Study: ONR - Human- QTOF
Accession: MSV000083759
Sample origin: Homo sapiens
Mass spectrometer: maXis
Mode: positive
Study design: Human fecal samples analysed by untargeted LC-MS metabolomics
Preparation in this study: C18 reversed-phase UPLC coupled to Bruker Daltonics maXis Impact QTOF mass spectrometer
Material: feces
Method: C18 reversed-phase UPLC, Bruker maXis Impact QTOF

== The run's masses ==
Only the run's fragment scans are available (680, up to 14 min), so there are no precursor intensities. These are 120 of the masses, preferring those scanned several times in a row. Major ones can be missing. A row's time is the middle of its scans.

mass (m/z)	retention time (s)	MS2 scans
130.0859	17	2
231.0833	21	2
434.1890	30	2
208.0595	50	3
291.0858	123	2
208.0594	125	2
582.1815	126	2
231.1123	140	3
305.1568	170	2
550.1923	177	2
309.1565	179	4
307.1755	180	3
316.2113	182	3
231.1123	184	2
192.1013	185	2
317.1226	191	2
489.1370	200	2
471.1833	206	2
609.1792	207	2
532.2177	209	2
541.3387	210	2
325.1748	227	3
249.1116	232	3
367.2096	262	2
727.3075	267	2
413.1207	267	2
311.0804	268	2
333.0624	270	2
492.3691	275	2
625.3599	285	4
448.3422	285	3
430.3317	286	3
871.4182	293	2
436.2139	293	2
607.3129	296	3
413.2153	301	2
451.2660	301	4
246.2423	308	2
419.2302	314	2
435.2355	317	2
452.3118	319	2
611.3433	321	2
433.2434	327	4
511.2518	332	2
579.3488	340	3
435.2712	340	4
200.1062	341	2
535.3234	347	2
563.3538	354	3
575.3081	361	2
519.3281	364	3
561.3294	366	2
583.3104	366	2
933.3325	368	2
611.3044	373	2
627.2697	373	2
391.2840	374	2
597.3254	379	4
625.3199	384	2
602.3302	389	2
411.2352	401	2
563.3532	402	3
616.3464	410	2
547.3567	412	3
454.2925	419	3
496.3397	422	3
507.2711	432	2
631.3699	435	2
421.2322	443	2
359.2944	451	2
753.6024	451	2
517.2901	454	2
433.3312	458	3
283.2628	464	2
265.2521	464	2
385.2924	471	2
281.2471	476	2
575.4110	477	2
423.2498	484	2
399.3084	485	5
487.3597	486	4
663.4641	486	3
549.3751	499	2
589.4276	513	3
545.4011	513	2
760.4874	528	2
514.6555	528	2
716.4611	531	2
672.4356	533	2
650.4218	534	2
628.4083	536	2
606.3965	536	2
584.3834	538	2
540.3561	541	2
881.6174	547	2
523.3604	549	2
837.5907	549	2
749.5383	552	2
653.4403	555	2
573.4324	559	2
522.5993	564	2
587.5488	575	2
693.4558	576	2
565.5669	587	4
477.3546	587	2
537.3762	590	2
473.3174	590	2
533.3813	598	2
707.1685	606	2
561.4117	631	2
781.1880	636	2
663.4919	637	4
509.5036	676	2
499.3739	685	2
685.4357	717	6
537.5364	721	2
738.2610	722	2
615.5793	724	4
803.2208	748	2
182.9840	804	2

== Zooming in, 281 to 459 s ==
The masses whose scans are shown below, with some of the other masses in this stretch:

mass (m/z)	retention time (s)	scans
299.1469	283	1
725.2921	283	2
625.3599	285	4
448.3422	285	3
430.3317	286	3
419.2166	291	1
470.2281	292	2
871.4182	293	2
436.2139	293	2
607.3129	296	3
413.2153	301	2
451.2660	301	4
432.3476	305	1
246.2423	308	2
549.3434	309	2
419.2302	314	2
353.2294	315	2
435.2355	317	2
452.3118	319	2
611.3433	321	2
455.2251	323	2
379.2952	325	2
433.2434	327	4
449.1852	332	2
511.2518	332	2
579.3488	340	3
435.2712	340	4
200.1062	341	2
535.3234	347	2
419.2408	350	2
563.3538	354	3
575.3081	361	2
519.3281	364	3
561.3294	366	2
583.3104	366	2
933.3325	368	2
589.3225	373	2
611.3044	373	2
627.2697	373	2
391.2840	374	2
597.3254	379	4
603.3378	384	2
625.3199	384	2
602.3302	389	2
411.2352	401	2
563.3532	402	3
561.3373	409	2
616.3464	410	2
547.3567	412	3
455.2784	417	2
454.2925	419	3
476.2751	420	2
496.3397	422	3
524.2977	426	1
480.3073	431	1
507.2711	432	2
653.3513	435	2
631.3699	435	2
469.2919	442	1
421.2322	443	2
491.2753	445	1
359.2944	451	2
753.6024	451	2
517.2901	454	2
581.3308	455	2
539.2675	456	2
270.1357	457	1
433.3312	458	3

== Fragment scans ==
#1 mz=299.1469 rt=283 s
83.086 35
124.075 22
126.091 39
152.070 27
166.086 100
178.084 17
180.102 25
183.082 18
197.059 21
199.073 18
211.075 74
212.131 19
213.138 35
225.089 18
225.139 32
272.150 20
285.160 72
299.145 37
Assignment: Low-mass fragments fit 166.086 C9H12NO2+, 126.091 C7H12NO+.

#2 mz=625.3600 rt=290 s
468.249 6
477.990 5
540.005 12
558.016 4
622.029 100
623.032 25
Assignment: Ion formula probably C34H49N4O7+. This scan alone may not settle the call. Some main peaks are unassigned, so the spectrum may be mixed.

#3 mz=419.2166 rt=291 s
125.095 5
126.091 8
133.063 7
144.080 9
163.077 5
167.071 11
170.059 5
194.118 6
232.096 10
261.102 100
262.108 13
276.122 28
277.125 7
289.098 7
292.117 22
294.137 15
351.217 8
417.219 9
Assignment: Low-mass fragments fit 167.071 C9H11O3+, 144.080 C10H10N+.

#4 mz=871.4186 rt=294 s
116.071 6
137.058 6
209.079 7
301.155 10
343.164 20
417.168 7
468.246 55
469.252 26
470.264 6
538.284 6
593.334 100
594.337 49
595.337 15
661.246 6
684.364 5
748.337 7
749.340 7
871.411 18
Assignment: Low-mass fragments fit 116.071 C5H10NO2+.

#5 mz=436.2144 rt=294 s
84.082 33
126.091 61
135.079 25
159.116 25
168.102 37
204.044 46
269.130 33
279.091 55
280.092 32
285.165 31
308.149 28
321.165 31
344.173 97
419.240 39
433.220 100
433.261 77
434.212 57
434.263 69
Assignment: Low-mass fragments fit 168.102 C9H14NO2+.

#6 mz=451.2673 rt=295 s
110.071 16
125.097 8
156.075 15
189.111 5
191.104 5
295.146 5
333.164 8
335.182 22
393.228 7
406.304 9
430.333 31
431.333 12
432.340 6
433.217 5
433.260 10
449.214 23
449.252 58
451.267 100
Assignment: Low-mass fragments fit 110.071 C5H8N3+.

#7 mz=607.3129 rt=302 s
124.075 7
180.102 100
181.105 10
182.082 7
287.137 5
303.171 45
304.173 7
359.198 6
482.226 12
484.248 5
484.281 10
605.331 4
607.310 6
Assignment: C33H43N4O7+; most likely C33H42N4O7 as [M+H]+. No structure assigned.
Peaks:
m/z 124.075 C7H10NO+
m/z 180.102 C10H14NO2+
m/z 303.171 C17H23N2O3+
m/z 482.226 C26H32N3O6+
m/z 484.248 C31H34NO4+
m/z 484.281 C27H38N3O5+
m/z 607.310 C33H43N4O7+ precursor

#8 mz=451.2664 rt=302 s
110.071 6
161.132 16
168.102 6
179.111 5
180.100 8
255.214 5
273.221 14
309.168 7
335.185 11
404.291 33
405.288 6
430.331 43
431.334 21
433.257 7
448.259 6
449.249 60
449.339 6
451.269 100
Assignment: Low-mass fragments fit 161.132 C12H17+, 110.071 C5H8N3+.

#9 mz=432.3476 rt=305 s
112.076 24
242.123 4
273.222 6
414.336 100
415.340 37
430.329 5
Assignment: [M+H]+ of C27H45NO3; a weak lead is CC1CNC2C(C)C3C(CC4C5CCC6CC(O)CCC6(C)C5CCC43C)OC2(O)C1 or something close to it. Class: Steroids and steroid derivatives.
Candidates for C27H45NO3 [M+H]+, with the chance of each:
CC1CNC2C(C)C3C(CC4C5CCC6CC(O)CCC6(C)C5CCC43C)OC2(O)C1, p=0.35
CC1CNC2(CC1O)OC1CC3C4CCC5CC(O)CCC5(C)C4CCC3(C)C1C2C, p=0.06
Peimine, CC1CCC2N(C1)CC1C3CC4C(CC(O)C5CC(O)CCC54C)C3CCC1C2(C)O, p=0.03
not listed, p=0.56
Peaks:
m/z 112.076 C6H10NO+
m/z 273.222 C19H29O+
m/z 414.336 C27H44NO2+ (H2O lost)

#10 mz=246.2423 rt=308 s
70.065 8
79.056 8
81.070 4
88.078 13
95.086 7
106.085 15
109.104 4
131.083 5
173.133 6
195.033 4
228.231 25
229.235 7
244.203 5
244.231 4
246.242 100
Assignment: Ion formula probably C14H32NO2+.

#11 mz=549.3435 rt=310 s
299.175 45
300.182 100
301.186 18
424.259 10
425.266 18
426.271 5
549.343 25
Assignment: C32H45N4O4+; most likely C32H44N4O4 as [M+H]+. No structure assigned. Class: Tetrapyrroles and derivatives. This scan alone may not settle the call.
Peaks:
m/z 299.175 C18H23N2O2+
m/z 300.182 C18H24N2O2+•
m/z 424.259 C25H34N3O3+
m/z 425.266 C25H35N3O3+•
m/z 549.343 C32H45N4O4+ precursor

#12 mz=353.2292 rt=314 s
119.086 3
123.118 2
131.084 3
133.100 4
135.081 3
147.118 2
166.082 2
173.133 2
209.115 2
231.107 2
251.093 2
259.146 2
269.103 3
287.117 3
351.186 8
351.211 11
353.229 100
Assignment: Ion formula C18H34NaO5+; adduct and structure open. This scan alone may not settle the call.

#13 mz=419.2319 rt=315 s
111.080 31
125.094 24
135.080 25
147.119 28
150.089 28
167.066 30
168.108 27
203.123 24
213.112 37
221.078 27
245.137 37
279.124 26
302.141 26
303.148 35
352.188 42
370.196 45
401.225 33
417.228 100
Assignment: Unknown.

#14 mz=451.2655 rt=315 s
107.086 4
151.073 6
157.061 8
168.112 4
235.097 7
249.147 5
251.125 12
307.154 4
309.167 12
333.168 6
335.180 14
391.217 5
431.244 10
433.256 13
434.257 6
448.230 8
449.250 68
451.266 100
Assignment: Ion formula probably C23H40NaO7+. This scan alone may not settle the call.

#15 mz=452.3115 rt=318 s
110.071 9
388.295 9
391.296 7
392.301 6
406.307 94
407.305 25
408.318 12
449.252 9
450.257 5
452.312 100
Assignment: C24H42N3O5+; most likely C24H41N3O5 as [M+H]+. No structure assigned.
Candidates for C24H41N3O5 [M+H]+, with the chance of each:
O=C(O)CCCCCCCCCCCCCCCCC(=O)NC(Cc1cnc[nH]1)C(=O)O (in silico), p=0.17
not listed, p=0.83
Peaks:
m/z 110.071 C5H8N3+
m/z 388.295 C23H38N3O2+ (CH2O2 + H2O lost)
m/z 391.296 C23H39N2O3+ (CH3NO2 lost)
m/z 406.307 C23H40N3O3+ (CH2O2 lost)
m/z 452.312 C24H42N3O5+ precursor

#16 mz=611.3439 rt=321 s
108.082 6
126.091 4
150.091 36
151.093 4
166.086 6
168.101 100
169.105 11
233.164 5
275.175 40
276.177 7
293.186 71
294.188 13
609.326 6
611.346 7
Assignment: C33H47N4O7+; most likely C33H46N4O7 as [M+H]+. No structure assigned.
Peaks:
m/z 126.091 C7H12NO+
m/z 150.091 C9H12NO+
m/z 166.086 C9H12NO2+
m/z 168.101 C9H14NO2+
m/z 233.164 C14H21N2O+
m/z 275.175 C16H23N2O2+
m/z 293.186 C16H25N2O3+
m/z 611.346 C33H47N4O7+ precursor

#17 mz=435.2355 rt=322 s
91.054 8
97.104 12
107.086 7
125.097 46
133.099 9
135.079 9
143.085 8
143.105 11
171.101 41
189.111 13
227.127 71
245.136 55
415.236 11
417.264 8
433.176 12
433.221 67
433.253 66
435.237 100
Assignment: Low-mass fragments fit 171.101 C9H15O3+, 143.085 C11H11+, 107.086 C8H11+, 91.054 C7H7+.

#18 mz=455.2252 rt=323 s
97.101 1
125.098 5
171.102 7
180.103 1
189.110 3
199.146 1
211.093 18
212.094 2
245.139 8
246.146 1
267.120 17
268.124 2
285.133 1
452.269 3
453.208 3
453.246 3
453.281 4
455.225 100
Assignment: Ion formula probably C21H36NaO9+.
Peaks:
m/z 97.101 C7H13+
m/z 171.102 C9H15O3+
m/z 211.093 C9H16NaO4+
m/z 267.120 C12H20NaO5+
m/z 285.133 C14H21O6+
m/z 455.225 C21H36NaO9+ precursor

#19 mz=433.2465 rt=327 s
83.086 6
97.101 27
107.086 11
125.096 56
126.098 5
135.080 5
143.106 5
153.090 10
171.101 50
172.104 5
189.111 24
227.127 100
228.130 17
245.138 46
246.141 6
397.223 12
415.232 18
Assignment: Low-mass fragments fit 143.106 C8H15O2+, 135.080 C9H11O+, 125.096 C8H13O+, 107.086 C8H11+, 97.101 C7H13+.

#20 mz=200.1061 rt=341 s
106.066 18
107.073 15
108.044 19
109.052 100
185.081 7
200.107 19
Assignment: [M+H]+ of C13H13NO; a weak lead is 3-(4-methylanilino)phenol, Cc1ccc(Nc2cccc(O)c2)cc1 or something close to it. Class: Benzene and substituted derivatives.
Peaks:
m/z 106.066 C7H8N+ (C6H6O lost)
m/z 107.073 C7H9N+•
m/z 108.044 C6H6NO+ (C7H8 lost)
m/z 109.052 C6H7NO+•
m/z 200.107 C13H14NO+ precursor

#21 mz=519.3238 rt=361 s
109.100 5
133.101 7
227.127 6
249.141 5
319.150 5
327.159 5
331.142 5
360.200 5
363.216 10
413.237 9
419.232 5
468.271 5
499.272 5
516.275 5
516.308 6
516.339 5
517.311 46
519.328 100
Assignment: Low-mass fragments fit 133.101 C10H13+.

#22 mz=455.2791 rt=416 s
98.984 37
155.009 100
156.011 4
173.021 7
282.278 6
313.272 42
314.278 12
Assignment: Ion formula probably C28H39O5+. The call may need more than this one scan. Some main peaks are unassigned, so the spectrum may be mixed.

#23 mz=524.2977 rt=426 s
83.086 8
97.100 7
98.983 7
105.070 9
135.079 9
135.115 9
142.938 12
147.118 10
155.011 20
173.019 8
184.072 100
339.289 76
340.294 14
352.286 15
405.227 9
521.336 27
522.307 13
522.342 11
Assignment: C24H47NO9P+; most likely C24H46NO9P as [M+H]+. No structure assigned. Class: Glycerophospholipids.
Peaks:
m/z 83.086 C6H11+
m/z 97.100 C7H13+
m/z 98.983 H4O4P+
m/z 105.070 C8H9+
m/z 155.011 C3H8O5P+
m/z 184.072 C5H15NO4P+
m/z 339.289 C21H39O3+
m/z 405.227 C23H33O6+

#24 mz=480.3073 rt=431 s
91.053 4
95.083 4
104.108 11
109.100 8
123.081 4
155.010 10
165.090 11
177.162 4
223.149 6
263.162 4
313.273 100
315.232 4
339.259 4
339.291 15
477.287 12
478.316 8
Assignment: Ion formula C23H47NO7P+; adduct and structure open. This scan alone may not settle the call.
Peaks:
m/z 123.081 C8H11O+
m/z 155.010 C3H8O5P+
m/z 165.090 C10H13O2+
m/z 223.149 C17H19+
m/z 313.273 C19H37O3+
m/z 315.232 C21H31O2+

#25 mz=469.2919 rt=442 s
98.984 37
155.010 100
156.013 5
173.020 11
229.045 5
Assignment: Tentatively the lipid LPG O-16:1 (C22H45O8P, [M+H]+).
Peaks:
m/z 98.984 H4O4P+
m/z 155.010 C3H8O5P+
m/z 173.020 C3H10O6P+

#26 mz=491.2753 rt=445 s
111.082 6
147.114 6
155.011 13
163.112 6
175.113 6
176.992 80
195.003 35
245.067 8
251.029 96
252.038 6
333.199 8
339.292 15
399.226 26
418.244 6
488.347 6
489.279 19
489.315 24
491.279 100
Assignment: Comes out with scan 25, and the two masses fit one molecule, C22H45O8P, as [M+H]+ there and [M+Na]+ here. Without that clue: Low-mass fragments fit 163.112 C11H15O+.

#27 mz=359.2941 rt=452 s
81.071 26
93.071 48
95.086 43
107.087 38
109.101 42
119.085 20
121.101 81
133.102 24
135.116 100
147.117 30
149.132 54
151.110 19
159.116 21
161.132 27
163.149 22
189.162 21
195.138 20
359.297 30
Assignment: [M+H-H2O]+ of C24H40O3; best candidate, uncertain: Lithocholic acid, CC(CCC(=O)O)C1CCC2C3CCC4CC(O)CCC4(C)C3CCC12C. Class: Steroids and steroid derivatives.
Candidates for C24H40O3 [M+H-H2O]+, with the chance of each:
Lithocholic acid, CC(CCC(=O)O)C1CCC2C3CCC4CC(O)CCC4(C)C3CCC12C, p=0.60
CC(CCC(=O)O)C1CCC2C3CCC4CCCC(O)C4(C)C3CCC12C, p=0.04
7alpha-Hydroxy-5beta-cholan-24-oic Acid, CC(CCC(=O)O)C1CCC2C3C(O)CC4CCCCC4(C)C3CCC12C, p=0.03
not listed, p=0.33
Peaks:
m/z 81.071 C6H9+
m/z 95.086 C7H11+
m/z 109.101 C8H13+
m/z 119.085 C9H11+
m/z 121.101 C9H13+
m/z 133.102 C10H13+
m/z 135.116 C10H15+
m/z 147.117 C11H15+
m/z 149.132 C11H17+
m/z 159.116 C12H15+
m/z 161.132 C12H17+
m/z 163.149 C12H19+
m/z 195.138 C12H19O2+
m/z 359.297 C24H39O2+ precursor

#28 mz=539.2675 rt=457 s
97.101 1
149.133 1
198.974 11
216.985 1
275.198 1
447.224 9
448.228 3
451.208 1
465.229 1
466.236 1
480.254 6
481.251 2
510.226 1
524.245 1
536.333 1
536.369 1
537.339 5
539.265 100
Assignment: Low-mass fragments fit 149.133 C11H17+, 97.101 C7H13+.

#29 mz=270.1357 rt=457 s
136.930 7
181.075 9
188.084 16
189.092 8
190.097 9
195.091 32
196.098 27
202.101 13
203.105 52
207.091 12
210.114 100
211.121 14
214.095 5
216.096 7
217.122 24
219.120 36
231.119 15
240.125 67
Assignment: Neutral losses: CH2O to 240.125, C2H4O2 to 210.114.

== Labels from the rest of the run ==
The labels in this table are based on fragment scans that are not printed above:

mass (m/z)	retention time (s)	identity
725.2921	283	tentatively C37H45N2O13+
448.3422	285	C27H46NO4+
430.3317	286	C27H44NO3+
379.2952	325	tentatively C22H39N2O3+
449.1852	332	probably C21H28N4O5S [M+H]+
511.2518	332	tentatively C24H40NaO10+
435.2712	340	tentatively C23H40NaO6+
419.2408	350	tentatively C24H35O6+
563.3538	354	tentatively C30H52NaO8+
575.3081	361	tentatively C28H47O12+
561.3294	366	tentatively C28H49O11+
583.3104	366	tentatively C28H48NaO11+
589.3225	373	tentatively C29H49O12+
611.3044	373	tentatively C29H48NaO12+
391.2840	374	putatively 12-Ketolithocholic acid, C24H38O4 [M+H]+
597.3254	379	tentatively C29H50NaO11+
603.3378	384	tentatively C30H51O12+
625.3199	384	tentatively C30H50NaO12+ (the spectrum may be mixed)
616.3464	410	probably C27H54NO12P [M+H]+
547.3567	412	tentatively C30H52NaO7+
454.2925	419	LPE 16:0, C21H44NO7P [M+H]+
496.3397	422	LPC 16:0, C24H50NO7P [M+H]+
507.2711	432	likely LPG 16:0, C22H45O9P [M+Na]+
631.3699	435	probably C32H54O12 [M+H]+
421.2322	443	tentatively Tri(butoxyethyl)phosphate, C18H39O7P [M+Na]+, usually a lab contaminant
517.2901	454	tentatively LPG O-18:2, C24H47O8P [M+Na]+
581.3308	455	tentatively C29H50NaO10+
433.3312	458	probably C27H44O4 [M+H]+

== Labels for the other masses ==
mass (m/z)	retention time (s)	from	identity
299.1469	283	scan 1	unknown
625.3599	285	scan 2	tentatively C34H49N4O7+ (the spectrum may be mixed)
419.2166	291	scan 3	unknown
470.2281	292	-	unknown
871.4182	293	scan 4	unknown
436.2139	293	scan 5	unknown
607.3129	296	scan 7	probably C33H42N4O7 [M+H]+
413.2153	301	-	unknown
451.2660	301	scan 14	tentatively C23H40NaO7+
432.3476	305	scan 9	tentatively CC1CNC2C(C)C3C(CC4C5CCC6CC(O)CCC6(C)C5CCC43C)OC2(O)C1 or an isomer, C27H45NO3 [M+H]+
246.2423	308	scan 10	tentatively C14H32NO2+
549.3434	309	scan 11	probably C32H44N4O4 [M+H]+
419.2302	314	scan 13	unknown
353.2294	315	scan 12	probably C18H34NaO5+
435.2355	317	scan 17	unknown
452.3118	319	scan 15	probably C24H41N3O5 [M+H]+
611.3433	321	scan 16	probably C33H46N4O7 [M+H]+
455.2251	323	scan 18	tentatively C21H36NaO9+
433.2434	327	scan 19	unknown
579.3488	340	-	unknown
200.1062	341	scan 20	tentatively 3-(4-methylanilino)phenol or an isomer, C13H13NO [M+H]+
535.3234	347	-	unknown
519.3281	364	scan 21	unknown
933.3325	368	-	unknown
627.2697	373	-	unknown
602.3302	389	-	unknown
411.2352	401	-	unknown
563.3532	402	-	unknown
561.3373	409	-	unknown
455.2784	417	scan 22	tentatively C28H39O5+ (the spectrum may be mixed)
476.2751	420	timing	probably [M+Na]+ of the molecule that gives 454.2925 (LPE 16:0)
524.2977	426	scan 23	probably C24H46NO9P [M+H]+
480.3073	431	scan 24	probably C23H47NO7P+
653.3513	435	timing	probably [M+Na]+ of the molecule that gives 631.3699 (C32H54O12)
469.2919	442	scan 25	tentatively LPG O-16:1, C22H45O8P [M+H]+
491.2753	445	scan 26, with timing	probably [M+Na]+ of the molecule that gives 469.2919 (tentatively LPG O-16:1)
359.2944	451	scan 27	tentatively Lithocholic acid, C24H40O3 [M+H-H2O]+
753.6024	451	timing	probably [2M+H]+ of the molecule that gives 359.2944 (tentatively Lithocholic acid)
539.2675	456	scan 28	unknown
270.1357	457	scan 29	unknown

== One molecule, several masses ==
- At 419 s, 2 masses probably come from one molecule, LPE 16:0 (C21H44NO7P): 454.2925 [M+H]+ and 476.2751 [M+Na]+.
- At 435 s, 2 masses probably come from one molecule, C32H54O12: 631.3699 [M+H]+ and 653.3513 [M+Na]+.
- At 442 s, 2 masses probably come from one molecule, tentatively LPG O-16:1 (C22H45O8P): 469.2919 [M+H]+ and 491.2753 [M+Na]+.
- At 451 s, 2 masses probably come from one molecule, tentatively Lithocholic acid (C24H40O3): 359.2944 [M+H-H2O]+ and 753.6024 [2M+H]+.